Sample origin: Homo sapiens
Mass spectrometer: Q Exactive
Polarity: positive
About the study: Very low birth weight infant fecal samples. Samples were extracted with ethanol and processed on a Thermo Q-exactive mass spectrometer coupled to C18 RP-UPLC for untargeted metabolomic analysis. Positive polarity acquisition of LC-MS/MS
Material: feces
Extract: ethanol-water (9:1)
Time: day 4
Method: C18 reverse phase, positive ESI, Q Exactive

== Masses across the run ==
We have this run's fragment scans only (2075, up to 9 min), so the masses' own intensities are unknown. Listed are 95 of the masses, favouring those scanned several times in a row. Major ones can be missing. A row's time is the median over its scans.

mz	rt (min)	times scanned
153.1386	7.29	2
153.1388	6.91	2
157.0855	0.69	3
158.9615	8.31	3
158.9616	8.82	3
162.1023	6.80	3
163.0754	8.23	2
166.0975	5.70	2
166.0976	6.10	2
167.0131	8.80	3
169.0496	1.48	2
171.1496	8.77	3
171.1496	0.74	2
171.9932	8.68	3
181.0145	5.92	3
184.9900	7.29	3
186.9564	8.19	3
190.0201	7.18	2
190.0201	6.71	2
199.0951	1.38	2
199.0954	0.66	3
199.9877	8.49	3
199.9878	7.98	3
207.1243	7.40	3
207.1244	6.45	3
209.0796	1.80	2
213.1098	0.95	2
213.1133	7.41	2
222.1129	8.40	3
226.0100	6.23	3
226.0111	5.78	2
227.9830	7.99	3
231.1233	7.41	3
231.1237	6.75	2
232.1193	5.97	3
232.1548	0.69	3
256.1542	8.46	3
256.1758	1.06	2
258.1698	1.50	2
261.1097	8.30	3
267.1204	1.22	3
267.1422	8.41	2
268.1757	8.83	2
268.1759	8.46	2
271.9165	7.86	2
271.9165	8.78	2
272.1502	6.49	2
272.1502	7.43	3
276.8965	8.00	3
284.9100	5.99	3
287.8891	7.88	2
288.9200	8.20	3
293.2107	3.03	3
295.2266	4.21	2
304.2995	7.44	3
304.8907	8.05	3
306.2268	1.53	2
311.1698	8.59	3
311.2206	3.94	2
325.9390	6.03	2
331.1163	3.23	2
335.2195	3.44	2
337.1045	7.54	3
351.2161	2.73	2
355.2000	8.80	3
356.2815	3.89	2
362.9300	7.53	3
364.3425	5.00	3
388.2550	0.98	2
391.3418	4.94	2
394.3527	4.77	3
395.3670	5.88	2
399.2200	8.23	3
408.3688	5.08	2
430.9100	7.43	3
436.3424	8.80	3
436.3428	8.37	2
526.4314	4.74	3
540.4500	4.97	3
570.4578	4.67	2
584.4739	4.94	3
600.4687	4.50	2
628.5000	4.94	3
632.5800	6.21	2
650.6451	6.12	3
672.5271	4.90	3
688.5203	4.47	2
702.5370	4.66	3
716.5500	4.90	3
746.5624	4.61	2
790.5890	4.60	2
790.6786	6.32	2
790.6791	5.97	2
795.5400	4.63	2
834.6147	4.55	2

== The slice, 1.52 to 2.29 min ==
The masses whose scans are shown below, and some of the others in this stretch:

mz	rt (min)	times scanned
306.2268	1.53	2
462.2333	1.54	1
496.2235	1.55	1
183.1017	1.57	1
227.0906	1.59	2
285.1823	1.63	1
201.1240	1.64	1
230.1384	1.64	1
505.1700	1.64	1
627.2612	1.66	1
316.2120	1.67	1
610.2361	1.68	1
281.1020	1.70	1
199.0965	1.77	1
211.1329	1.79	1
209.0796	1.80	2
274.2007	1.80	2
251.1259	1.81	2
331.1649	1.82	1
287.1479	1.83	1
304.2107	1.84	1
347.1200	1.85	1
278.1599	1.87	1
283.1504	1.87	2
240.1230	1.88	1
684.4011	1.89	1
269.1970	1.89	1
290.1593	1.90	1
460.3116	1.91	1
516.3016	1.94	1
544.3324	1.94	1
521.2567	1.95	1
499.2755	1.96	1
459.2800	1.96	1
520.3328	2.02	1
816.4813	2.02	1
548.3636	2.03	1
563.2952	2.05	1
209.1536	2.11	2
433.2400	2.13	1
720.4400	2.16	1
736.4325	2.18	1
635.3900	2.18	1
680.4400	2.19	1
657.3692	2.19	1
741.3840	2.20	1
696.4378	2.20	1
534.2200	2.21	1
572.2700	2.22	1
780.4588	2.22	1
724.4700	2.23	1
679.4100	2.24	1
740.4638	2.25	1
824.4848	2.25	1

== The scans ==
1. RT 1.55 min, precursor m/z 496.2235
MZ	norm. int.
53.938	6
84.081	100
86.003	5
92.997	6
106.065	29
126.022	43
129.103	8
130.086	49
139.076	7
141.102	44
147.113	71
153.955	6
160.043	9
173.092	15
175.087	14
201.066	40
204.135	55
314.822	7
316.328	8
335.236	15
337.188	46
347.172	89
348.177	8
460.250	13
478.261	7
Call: Ion C22H34N5O6S+, likely [M+H]+ of C22H33N5O6S; structure open. (p = 0.97).
Fragment ions: m/z 84.081 C5H10N+; m/z 106.065 C7H8N+; m/z 126.022 C2H8NO3S+; m/z 129.103 C6H13N2O+; m/z 130.086 C6H12NO2+; m/z 139.076 C8H11O2+; m/z 141.102 C7H13N2O+; m/z 147.113 C6H15N2O2+; m/z 160.043 C6H10NO2S+; m/z 173.092 C7H13N2O3+; m/z 175.087 C10H11N2O+; m/z 204.135 C8H18N3O3+; m/z 337.188 C16H25N4O4+; m/z 347.172 C17H23N4O4+
Ranked candidates for C22H33N5O6S [M+H]+: 0.22 CC1(C)SC(C(NC(=O)C(N)c2ccccc2)C(=O)NCCCCC(N)C(=O)O)NC1C(=O)O (in silico); 0.78 none of these

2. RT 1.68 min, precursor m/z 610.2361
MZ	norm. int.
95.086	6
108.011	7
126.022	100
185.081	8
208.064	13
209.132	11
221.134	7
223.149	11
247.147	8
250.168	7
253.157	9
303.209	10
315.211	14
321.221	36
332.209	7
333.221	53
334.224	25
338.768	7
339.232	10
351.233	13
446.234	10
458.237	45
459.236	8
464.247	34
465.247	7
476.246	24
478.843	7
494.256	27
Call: Ion C26H44NO11S2+, likely [M+H]+ of C26H43NO11S2; structure open. (p = 0.90). Likely class: Steroids and steroid derivatives.
Fragment ions: m/z 95.086 C7H11+; m/z 108.011 C2H6NO2S+; m/z 126.022 C2H8NO3S+; m/z 185.081 C9H13O4+; m/z 208.064 C7H14NO4S+; m/z 209.132 C16H17+; m/z 221.134 C17H17+; m/z 223.149 C17H19+; m/z 247.147 C19H19+; m/z 303.209 C23H27+; m/z 315.211 C24H27+; m/z 321.221 C23H29O+; m/z 333.221 C24H29O+; m/z 339.232 C23H31O2+; m/z 351.233 C24H31O2+; m/z 446.234 C25H36NO4S+; m/z 465.247 C25H37O8+; m/z 476.246 C22H38NO10+

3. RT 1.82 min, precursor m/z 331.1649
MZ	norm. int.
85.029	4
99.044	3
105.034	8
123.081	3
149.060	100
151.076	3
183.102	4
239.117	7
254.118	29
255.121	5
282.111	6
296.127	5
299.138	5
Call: The ion is C18H23N2O4+. (p = 0.97).
Fragment ions: m/z 85.029 C4H5O2+; m/z 105.034 C7H5O+; m/z 149.060 C9H9O2+; m/z 183.102 C10H15O3+; m/z 239.117 C15H15N2O+; m/z 254.118 C16H16NO2+; m/z 282.111 C17H16NO3+; m/z 296.127 C18H18NO3+; m/z 299.138 C17H19N2O3+

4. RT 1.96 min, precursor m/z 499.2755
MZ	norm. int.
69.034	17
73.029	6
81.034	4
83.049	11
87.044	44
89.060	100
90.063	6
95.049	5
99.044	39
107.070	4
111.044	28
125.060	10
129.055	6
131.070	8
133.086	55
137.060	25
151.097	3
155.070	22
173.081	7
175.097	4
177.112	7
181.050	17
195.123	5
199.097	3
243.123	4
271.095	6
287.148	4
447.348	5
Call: Ion C22H43O12+, likely [M+H]+ of C22H42O12; structure open. (p = 0.92).
Fragment ions: m/z 69.034 C4H5O+; m/z 73.029 C3H5O2+; m/z 83.049 C5H7O+; m/z 87.044 C4H7O2+; m/z 89.060 C4H9O2+; m/z 95.049 C6H7O+; m/z 99.044 C5H7O2+; m/z 111.044 C6H7O2+; m/z 125.060 C7H9O2+; m/z 129.055 C6H9O3+; m/z 131.070 C6H11O3+; m/z 133.086 C6H13O3+; m/z 137.060 C8H9O2+; m/z 155.070 C8H11O3+; m/z 173.081 C8H13O4+; m/z 177.112 C8H17O4+; m/z 181.050 C9H9O4+; m/z 195.123 C8H19O5+; m/z 271.095 C16H15O4+
Ranked candidates for C22H42O12 [M+H]+: 0.43 OCCOCCOCCOCCOC1COC2C(OCCOCCOCCOCCO)COC12; 0.11 O=C(CCCCC(=O)OCCOCCOCCOCCO)OCCOCCOCCOCCO; 0.46 none of these

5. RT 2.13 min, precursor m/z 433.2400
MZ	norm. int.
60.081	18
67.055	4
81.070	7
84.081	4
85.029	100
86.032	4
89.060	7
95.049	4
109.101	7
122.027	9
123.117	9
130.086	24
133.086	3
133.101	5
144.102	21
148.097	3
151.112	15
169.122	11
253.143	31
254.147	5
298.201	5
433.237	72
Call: Ion C20H37N2O6S+, likely [M+H]+ of C20H36N2O6S; structure open. (p = 0.93).
Fragment ions: m/z 60.081 C3H10N+; m/z 81.070 C6H9+; m/z 85.029 C4H5O2+; m/z 89.060 C4H9O2+; m/z 95.049 C6H7O+; m/z 109.101 C8H13+; m/z 122.027 C3H8NO2S+; m/z 123.117 C9H15+; m/z 130.086 C6H12NO2+; m/z 133.101 C10H13+; m/z 144.102 C7H14NO2+; m/z 151.112 C10H15O+; m/z 169.122 C10H17O2+; m/z 253.143 C14H21O4+; m/z 298.201 C16H28NO4+; m/z 433.237 precursor
Ranked candidates for C20H36N2O6S [M+H]+: 0.14 CCCCCC=CC(CC(=O)OC(CC(=O)[O-])C[N+](C)(C)C)SCC(N)C(=O)O (in silico); 0.03 CCCCCC=CC(CC(=O)OC(CCC(=O)[O-])[N+](C)(C)C)SCC(N)C(=O)O (in silico); 0.83 none of these

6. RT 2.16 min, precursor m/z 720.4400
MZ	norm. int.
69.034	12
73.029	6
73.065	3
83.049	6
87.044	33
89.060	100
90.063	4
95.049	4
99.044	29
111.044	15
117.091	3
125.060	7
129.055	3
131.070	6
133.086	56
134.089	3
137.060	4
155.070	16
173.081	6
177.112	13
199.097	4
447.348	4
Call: By mass alone: 89.060 C4H9O2+, 87.044 C4H7O2+, 73.029 C3H5O2+.

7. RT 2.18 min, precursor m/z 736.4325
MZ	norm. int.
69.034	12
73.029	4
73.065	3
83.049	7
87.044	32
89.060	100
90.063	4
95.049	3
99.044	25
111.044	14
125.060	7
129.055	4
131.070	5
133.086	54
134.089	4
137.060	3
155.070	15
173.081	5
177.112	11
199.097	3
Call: Ion C32H66NO17+, likely [M+NH4]+ of C32H62O17; structure open. (p = 0.88).
Fragment ions: m/z 69.034 C4H5O+; m/z 73.029 C3H5O2+; m/z 83.049 C5H7O+; m/z 87.044 C4H7O2+; m/z 89.060 C4H9O2+; m/z 99.044 C5H7O2+; m/z 111.044 C6H7O2+; m/z 125.060 C7H9O2+; m/z 131.070 C6H11O3+; m/z 133.086 C6H13O3+; m/z 155.070 C8H11O3+; m/z 173.081 C8H13O4+; m/z 177.112 C8H17O4+
Ranked candidates for C32H62O17 [M+NH4]+: 0.12 OCCOCCOCCOCCOCCOCCOCCOC1COC2C(OCCOCCOCCOCCOCCOCCO)COC12 (in silico); 0.88 none of these

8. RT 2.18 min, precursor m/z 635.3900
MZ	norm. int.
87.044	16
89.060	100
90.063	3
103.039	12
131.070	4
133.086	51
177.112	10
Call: [M+H]+ of C28H58O15, probably HO-PEG14-OH, OCCOCCOCCOCCOCCOCCOCCOCCOCCOCCOCCOCCOCCOCCO. (p = 0.83).
Fragment ions: m/z 87.044 C4H7O2+; m/z 89.060 C4H9O2+ (*CCOCCO); m/z 103.039 C4H7O3+; m/z 131.070 C6H11O3+; m/z 133.086 C6H13O3+ (*CCOCCOCCO); m/z 177.112 C8H17O4+ (*CCOCCOCCOCCO)
Ranked candidates for C28H58O15 [M+H]+: 0.83 HO-PEG14-OH, OCCOCCOCCOCCOCCOCCOCCOCCOCCOCCOCCOCCOCCOCCO; 0.17 none of these

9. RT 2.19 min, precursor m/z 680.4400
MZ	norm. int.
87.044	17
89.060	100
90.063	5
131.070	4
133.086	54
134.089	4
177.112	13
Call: Ion C30H66NO15+, likely [M+NH4]+ of C30H62O15; structure open. (p = 0.87).
Fragment ions: m/z 87.044 C4H7O2+; m/z 89.060 C4H9O2+; m/z 131.070 C6H11O3+; m/z 133.086 C6H13O3+; m/z 177.112 C8H17O4+
Ranked candidates for C30H62O15 [M+NH4]+: 0.43 CCOCCOCCOCCOCCOCCOCCOCCOCCOCCOCCOCCOCCOCCOCCO; 0.17 OCCOCCOCCOCCOCCOCCOCCCCOCCOCCOCCOCCOCCOCCOCCO; 0.40 none of these

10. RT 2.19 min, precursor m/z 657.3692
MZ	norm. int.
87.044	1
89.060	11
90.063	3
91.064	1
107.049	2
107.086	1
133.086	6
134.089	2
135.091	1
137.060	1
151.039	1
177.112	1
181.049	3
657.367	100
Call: Elutes with scan 8, and the two masses fit one molecule, C28H58O15, as [M+H]+ there and [M+Na]+ here. [M+Na]+ of C28H58O15, probably HO-PEG14-OH, OCCOCCOCCOCCOCCOCCOCCOCCOCCOCCOCCOCCOCCOCCO. Another ion of the same compound would help confirm this. (p = 0.75).
Fragment ions: m/z 87.044 C4H7O2+; m/z 89.060 C4H9O2+ (*CCOCCO); m/z 107.049 C7H7O+; m/z 107.086 C8H11+; m/z 133.086 C6H13O3+ (*CCOCCOCCO); m/z 137.060 C8H9O2+; m/z 151.039 C8H7O3+; m/z 177.112 C8H17O4+ (*CCOCCOCCOCCO); m/z 181.049 C9H9O4+; m/z 657.367 precursor

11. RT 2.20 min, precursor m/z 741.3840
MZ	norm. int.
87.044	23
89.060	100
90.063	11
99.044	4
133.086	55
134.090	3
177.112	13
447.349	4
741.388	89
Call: Appears at about the same time as scan 7, and together they fit one molecule, C32H62O17, as [M+NH4]+ there and [M+Na]+ here. That would make the ion C32H62NaO17+.
Fragment ions: m/z 87.044 C4H7O2+; m/z 89.060 C4H9O2+; m/z 133.086 C6H13O3+; m/z 177.112 C8H17O4+; m/z 741.388 precursor

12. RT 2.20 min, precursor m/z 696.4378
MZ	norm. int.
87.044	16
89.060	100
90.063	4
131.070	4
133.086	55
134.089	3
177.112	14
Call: [M+NH4]+ of C30H62O16, probably HO-PEG15-OH, OCCOCCOCCOCCOCCOCCOCCOCCOCCOCCOCCOCCOCCOCCOCCO. (p = 0.89). Likely class: Organooxygen compounds.
Fragment ions: m/z 87.044 C4H7O2+; m/z 89.060 C4H9O2+ (*CCOCCO); m/z 131.070 C6H11O3+; m/z 133.086 C6H13O3+ (*CCOCCOCCO); m/z 177.112 C8H17O4+ (*CCOCCOCCOCCO)
Ranked candidates for C30H62O16 [M+NH4]+: 0.89 HO-PEG15-OH, OCCOCCOCCOCCOCCOCCOCCOCCOCCOCCOCCOCCOCCOCCOCCO; 0.11 none of these

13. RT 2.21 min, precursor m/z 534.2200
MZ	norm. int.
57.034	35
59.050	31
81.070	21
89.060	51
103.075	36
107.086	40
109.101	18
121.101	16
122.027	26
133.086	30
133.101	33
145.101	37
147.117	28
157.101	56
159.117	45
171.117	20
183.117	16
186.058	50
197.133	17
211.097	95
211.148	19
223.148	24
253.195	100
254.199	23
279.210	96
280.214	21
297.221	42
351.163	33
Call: Ion C23H36NO13+, likely [M+NH4]+ of C23H32O13; structure open. This scan alone may not settle the call. (p = 0.80).
Fragment ions: m/z 57.034 C3H5O+; m/z 59.050 C3H7O+; m/z 81.070 C6H9+; m/z 89.060 C4H9O2+; m/z 103.075 C5H11O2+; m/z 107.086 C8H11+; m/z 109.101 C8H13+; m/z 121.101 C9H13+; m/z 133.086 C6H13O3+; m/z 133.101 C10H13+; m/z 145.101 C11H13+; m/z 147.117 C11H15+; m/z 157.101 C12H13+; m/z 159.117 C12H15+; m/z 171.117 C13H15+; m/z 183.117 C14H15+; m/z 197.133 C15H17+; m/z 211.097 C11H15O4+; m/z 211.148 C16H19+; m/z 223.148 C17H19+; m/z 253.195 C19H25+; m/z 279.210 C21H27+; m/z 297.221 C21H29O+

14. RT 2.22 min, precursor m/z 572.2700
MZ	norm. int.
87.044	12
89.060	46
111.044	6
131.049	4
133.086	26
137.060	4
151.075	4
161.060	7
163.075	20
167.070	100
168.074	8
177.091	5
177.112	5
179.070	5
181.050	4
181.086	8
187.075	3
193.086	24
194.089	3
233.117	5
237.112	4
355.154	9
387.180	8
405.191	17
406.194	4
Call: Tentatively Ssioriside, COc1cc(CC(CO)C(COC2OCC(O)C(O)C2O)Cc2cc(OC)c(O)c(OC)c2)cc(OC)c1O or a related isomer (C27H38O12, [M+NH4]+). (p = 0.65). Likely class: Lignan glycosides.
Fragment ions: m/z 87.044 C4H7O2+; m/z 89.060 C4H9O2+; m/z 111.044 C6H7O2+; m/z 131.049 C9H7O+; m/z 133.086 C6H13O3+; m/z 137.060 C8H9O2+; m/z 161.060 C10H9O2+; m/z 163.075 C10H11O2+; m/z 167.070 C9H11O3+; m/z 177.091 C11H13O2+; m/z 177.112 C8H17O4+; m/z 179.070 C10H11O3+; m/z 181.086 C10H13O3+; m/z 193.086 C11H13O3+; m/z 233.117 C14H17O3+; m/z 405.191 C22H29O7+

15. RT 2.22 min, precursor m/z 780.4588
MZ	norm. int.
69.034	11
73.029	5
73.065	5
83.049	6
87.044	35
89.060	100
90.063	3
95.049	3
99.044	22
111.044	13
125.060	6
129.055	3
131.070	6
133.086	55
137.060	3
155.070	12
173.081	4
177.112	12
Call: By mass alone: 89.060 C4H9O2+, 87.044 C4H7O2+.

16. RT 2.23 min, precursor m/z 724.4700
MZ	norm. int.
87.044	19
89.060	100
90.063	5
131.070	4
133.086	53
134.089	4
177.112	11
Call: Ion formula probably C32H70NO16+. (p = 0.59).
Fragment ions: m/z 87.044 C4H7O2+; m/z 89.060 C4H9O2+; m/z 131.070 C6H11O3+; m/z 133.086 C6H13O3+; m/z 177.112 C8H17O4+
Ranked candidates for C32H66O16 [M+NH4]+: 0.11 OCCOCCOCCOCCOCCOCCOCCOCCCCOCCOCCOCCOCCOCCOCCOCCO (in silico); 0.04 CCOCCOCCOCCOCCOCCOCCOCCOCCOCCOCCOCCOCCOCCOCCOCCO; 0.85 none of these

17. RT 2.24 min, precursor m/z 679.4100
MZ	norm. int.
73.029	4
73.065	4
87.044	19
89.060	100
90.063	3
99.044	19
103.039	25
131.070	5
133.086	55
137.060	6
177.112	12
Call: Comes out with scan 12, and the two masses fit one molecule, C30H62O16, as [M+NH4]+ there and [M+H]+ here. [M+H]+ of C30H62O16, probably HO-PEG15-OH, OCCOCCOCCOCCOCCOCCOCCOCCOCCOCCOCCOCCOCCOCCOCCO. (p = 0.84).
Fragment ions: m/z 87.044 C4H7O2+; m/z 89.060 C4H9O2+ (*CCOCCO); m/z 99.044 C5H7O2+; m/z 103.039 C4H7O3+; m/z 131.070 C6H11O3+; m/z 133.086 C6H13O3+ (*CCOCCOCCO); m/z 137.060 C8H9O2+; m/z 177.112 C8H17O4+ (*CCOCCOCCOCCO)
Ranked candidates for C30H62O16 [M+H]+: 0.84 HO-PEG15-OH, OCCOCCOCCOCCOCCOCCOCCOCCOCCOCCOCCOCCOCCOCCOCCO; 0.16 none of these

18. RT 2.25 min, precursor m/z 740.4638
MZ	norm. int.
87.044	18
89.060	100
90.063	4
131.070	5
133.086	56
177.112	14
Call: [M+NH4]+ of C32H66O17, probably HO-PEG16-OH, OCCOCCOCCOCCOCCOCCOCCOCCOCCOCCOCCOCCOCCOCCOCCOCCO. (p = 0.84).
Fragment ions: m/z 87.044 C4H7O2+; m/z 89.060 C4H9O2+ (*CCOCCO); m/z 131.070 C6H11O3+; m/z 133.086 C6H13O3+ (*CCOCCOCCO); m/z 177.112 C8H17O4+ (*CCOCCOCCOCCO)
Ranked candidates for C32H66O17 [M+NH4]+: 0.84 HO-PEG16-OH, OCCOCCOCCOCCOCCOCCOCCOCCOCCOCCOCCOCCOCCOCCOCCOCCO; 0.16 none of these

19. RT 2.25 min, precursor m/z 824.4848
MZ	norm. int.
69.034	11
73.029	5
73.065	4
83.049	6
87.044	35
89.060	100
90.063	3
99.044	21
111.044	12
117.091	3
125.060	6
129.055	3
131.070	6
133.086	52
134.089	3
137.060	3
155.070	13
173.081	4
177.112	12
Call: Ion formula probably C36H74NO19+. (p = 0.59).
Fragment ions: m/z 69.034 C4H5O+; m/z 73.029 C3H5O2+; m/z 83.049 C5H7O+; m/z 87.044 C4H7O2+; m/z 89.060 C4H9O2+; m/z 99.044 C5H7O2+; m/z 111.044 C6H7O2+; m/z 125.060 C7H9O2+; m/z 131.070 C6H11O3+; m/z 133.086 C6H13O3+; m/z 155.070 C8H11O3+; m/z 177.112 C8H17O4+
Ranked candidates for C36H70O19 [M+NH4]+: 0.09 OCCOCCOCCOCCOCCOCCOCCOCCOC1COC2C(OCCOCCOCCOCCOCCOCCOCCO)COC12 (in silico); 0.03 OCCOCCOCCOCCOCCOCCOCCOCCOCCOC1COC2C(OCCOCCOCCOCCOCCOCCO)COC12 (in silico); 0.88 none of these

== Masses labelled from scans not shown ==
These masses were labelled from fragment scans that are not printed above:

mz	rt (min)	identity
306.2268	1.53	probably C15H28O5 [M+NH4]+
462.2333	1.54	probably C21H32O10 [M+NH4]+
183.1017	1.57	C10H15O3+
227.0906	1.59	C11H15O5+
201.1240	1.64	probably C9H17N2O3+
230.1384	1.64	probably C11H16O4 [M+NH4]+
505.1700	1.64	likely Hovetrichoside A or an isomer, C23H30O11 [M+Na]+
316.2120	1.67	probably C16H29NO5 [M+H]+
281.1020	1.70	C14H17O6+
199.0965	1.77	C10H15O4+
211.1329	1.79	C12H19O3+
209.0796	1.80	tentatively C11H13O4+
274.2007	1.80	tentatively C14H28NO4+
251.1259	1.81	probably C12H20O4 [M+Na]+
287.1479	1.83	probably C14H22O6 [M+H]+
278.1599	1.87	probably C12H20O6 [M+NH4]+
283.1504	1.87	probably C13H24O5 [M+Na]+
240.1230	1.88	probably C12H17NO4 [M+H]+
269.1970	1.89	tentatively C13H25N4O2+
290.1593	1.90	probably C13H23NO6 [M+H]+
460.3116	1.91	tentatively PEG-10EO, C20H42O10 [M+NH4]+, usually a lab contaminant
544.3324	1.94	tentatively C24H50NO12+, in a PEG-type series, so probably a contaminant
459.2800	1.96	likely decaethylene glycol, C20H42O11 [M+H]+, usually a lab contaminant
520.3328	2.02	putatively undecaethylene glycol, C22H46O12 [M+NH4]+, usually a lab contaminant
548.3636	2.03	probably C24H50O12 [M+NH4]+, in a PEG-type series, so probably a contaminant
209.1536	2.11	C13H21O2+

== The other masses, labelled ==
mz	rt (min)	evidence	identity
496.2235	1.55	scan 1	probably C22H33N5O6S [M+H]+
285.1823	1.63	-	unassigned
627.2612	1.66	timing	probably [M+NH4]+ of the molecule that gives 610.2361 (C26H43NO11S2)
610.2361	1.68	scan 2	probably C26H43NO11S2 [M+H]+
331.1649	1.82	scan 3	C18H23N2O4+
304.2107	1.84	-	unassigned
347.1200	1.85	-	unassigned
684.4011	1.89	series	likely a PEG-type polymer or detergent, in a series 44.026 Da apart in neutral mass
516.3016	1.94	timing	probably [M+NH4]+ of the molecule that gives 499.2755 (C22H42O12)
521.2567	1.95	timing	probably [M+Na]+ of the molecule that gives 499.2755 (C22H42O12)
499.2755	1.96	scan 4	probably C22H42O12 [M+H]+
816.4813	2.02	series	likely a PEG-type polymer or detergent, in a series 44.026 Da apart in neutral mass
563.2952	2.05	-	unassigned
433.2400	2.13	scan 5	probably C20H36N2O6S [M+H]+
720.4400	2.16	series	likely a PEG-type polymer or detergent, in a series 44.026 Da apart in neutral mass
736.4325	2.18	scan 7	probably C32H62O17 [M+NH4]+, in a PEG-type series, so probably a contaminant
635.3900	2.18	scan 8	likely HO-PEG14-OH, C28H58O15 [M+H]+, usually a lab contaminant
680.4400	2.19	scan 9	probably C30H62O15 [M+NH4]+
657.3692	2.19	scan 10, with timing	probably [M+Na]+ of the molecule that gives 635.3900 (likely HO-PEG14-OH), usually a lab contaminant
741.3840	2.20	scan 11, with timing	probably [M+Na]+ of the molecule that gives 736.4325 (C32H62O17), in a PEG-type series, so probably a contaminant
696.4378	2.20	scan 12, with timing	probably [M+NH4]+ of the molecule that gives 679.4100 (likely HO-PEG15-OH), usually a lab contaminant
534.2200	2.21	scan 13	probably C23H32O13 [M+NH4]+
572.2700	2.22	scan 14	tentatively Ssioriside or an isomer, C27H38O12 [M+NH4]+
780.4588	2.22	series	likely a PEG-type polymer or detergent, in a series 44.026 Da apart in neutral mass
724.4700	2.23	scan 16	tentatively C32H70NO16+
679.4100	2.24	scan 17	likely HO-PEG15-OH, C30H62O16 [M+H]+, usually a lab contaminant
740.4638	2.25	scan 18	likely HO-PEG16-OH, C32H66O17 [M+NH4]+, usually a lab contaminant
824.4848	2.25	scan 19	tentatively C36H74NO19+, in a PEG-type series, so probably a contaminant

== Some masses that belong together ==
- At 1.68 min, 2 masses probably come from one molecule, C26H43NO11S2: 610.2361 [M+H]+ and 627.2612 [M+NH4]+.
- At 1.96 min, 3 masses probably come from one molecule, C22H42O12: 499.2755 [M+H]+, 521.2567 [M+Na]+ and 516.3016 [M+NH4]+.
- At 2.18 min, 2 masses probably come from one molecule, C32H62O17, in a PEG-type series, so probably a contaminant: 736.4325 [M+NH4]+ and 741.3840 [M+Na]+.
- At 2.18 min, 2 masses probably come from one molecule, likely HO-PEG14-OH (C28H58O15), usually a lab contaminant: 635.3900 [M+H]+ and 657.3692 [M+Na]+.
- At 2.24 min, 2 masses probably come from one molecule, likely HO-PEG15-OH (C30H62O16), usually a lab contaminant: 679.4100 [M+H]+ and 696.4378 [M+NH4]+.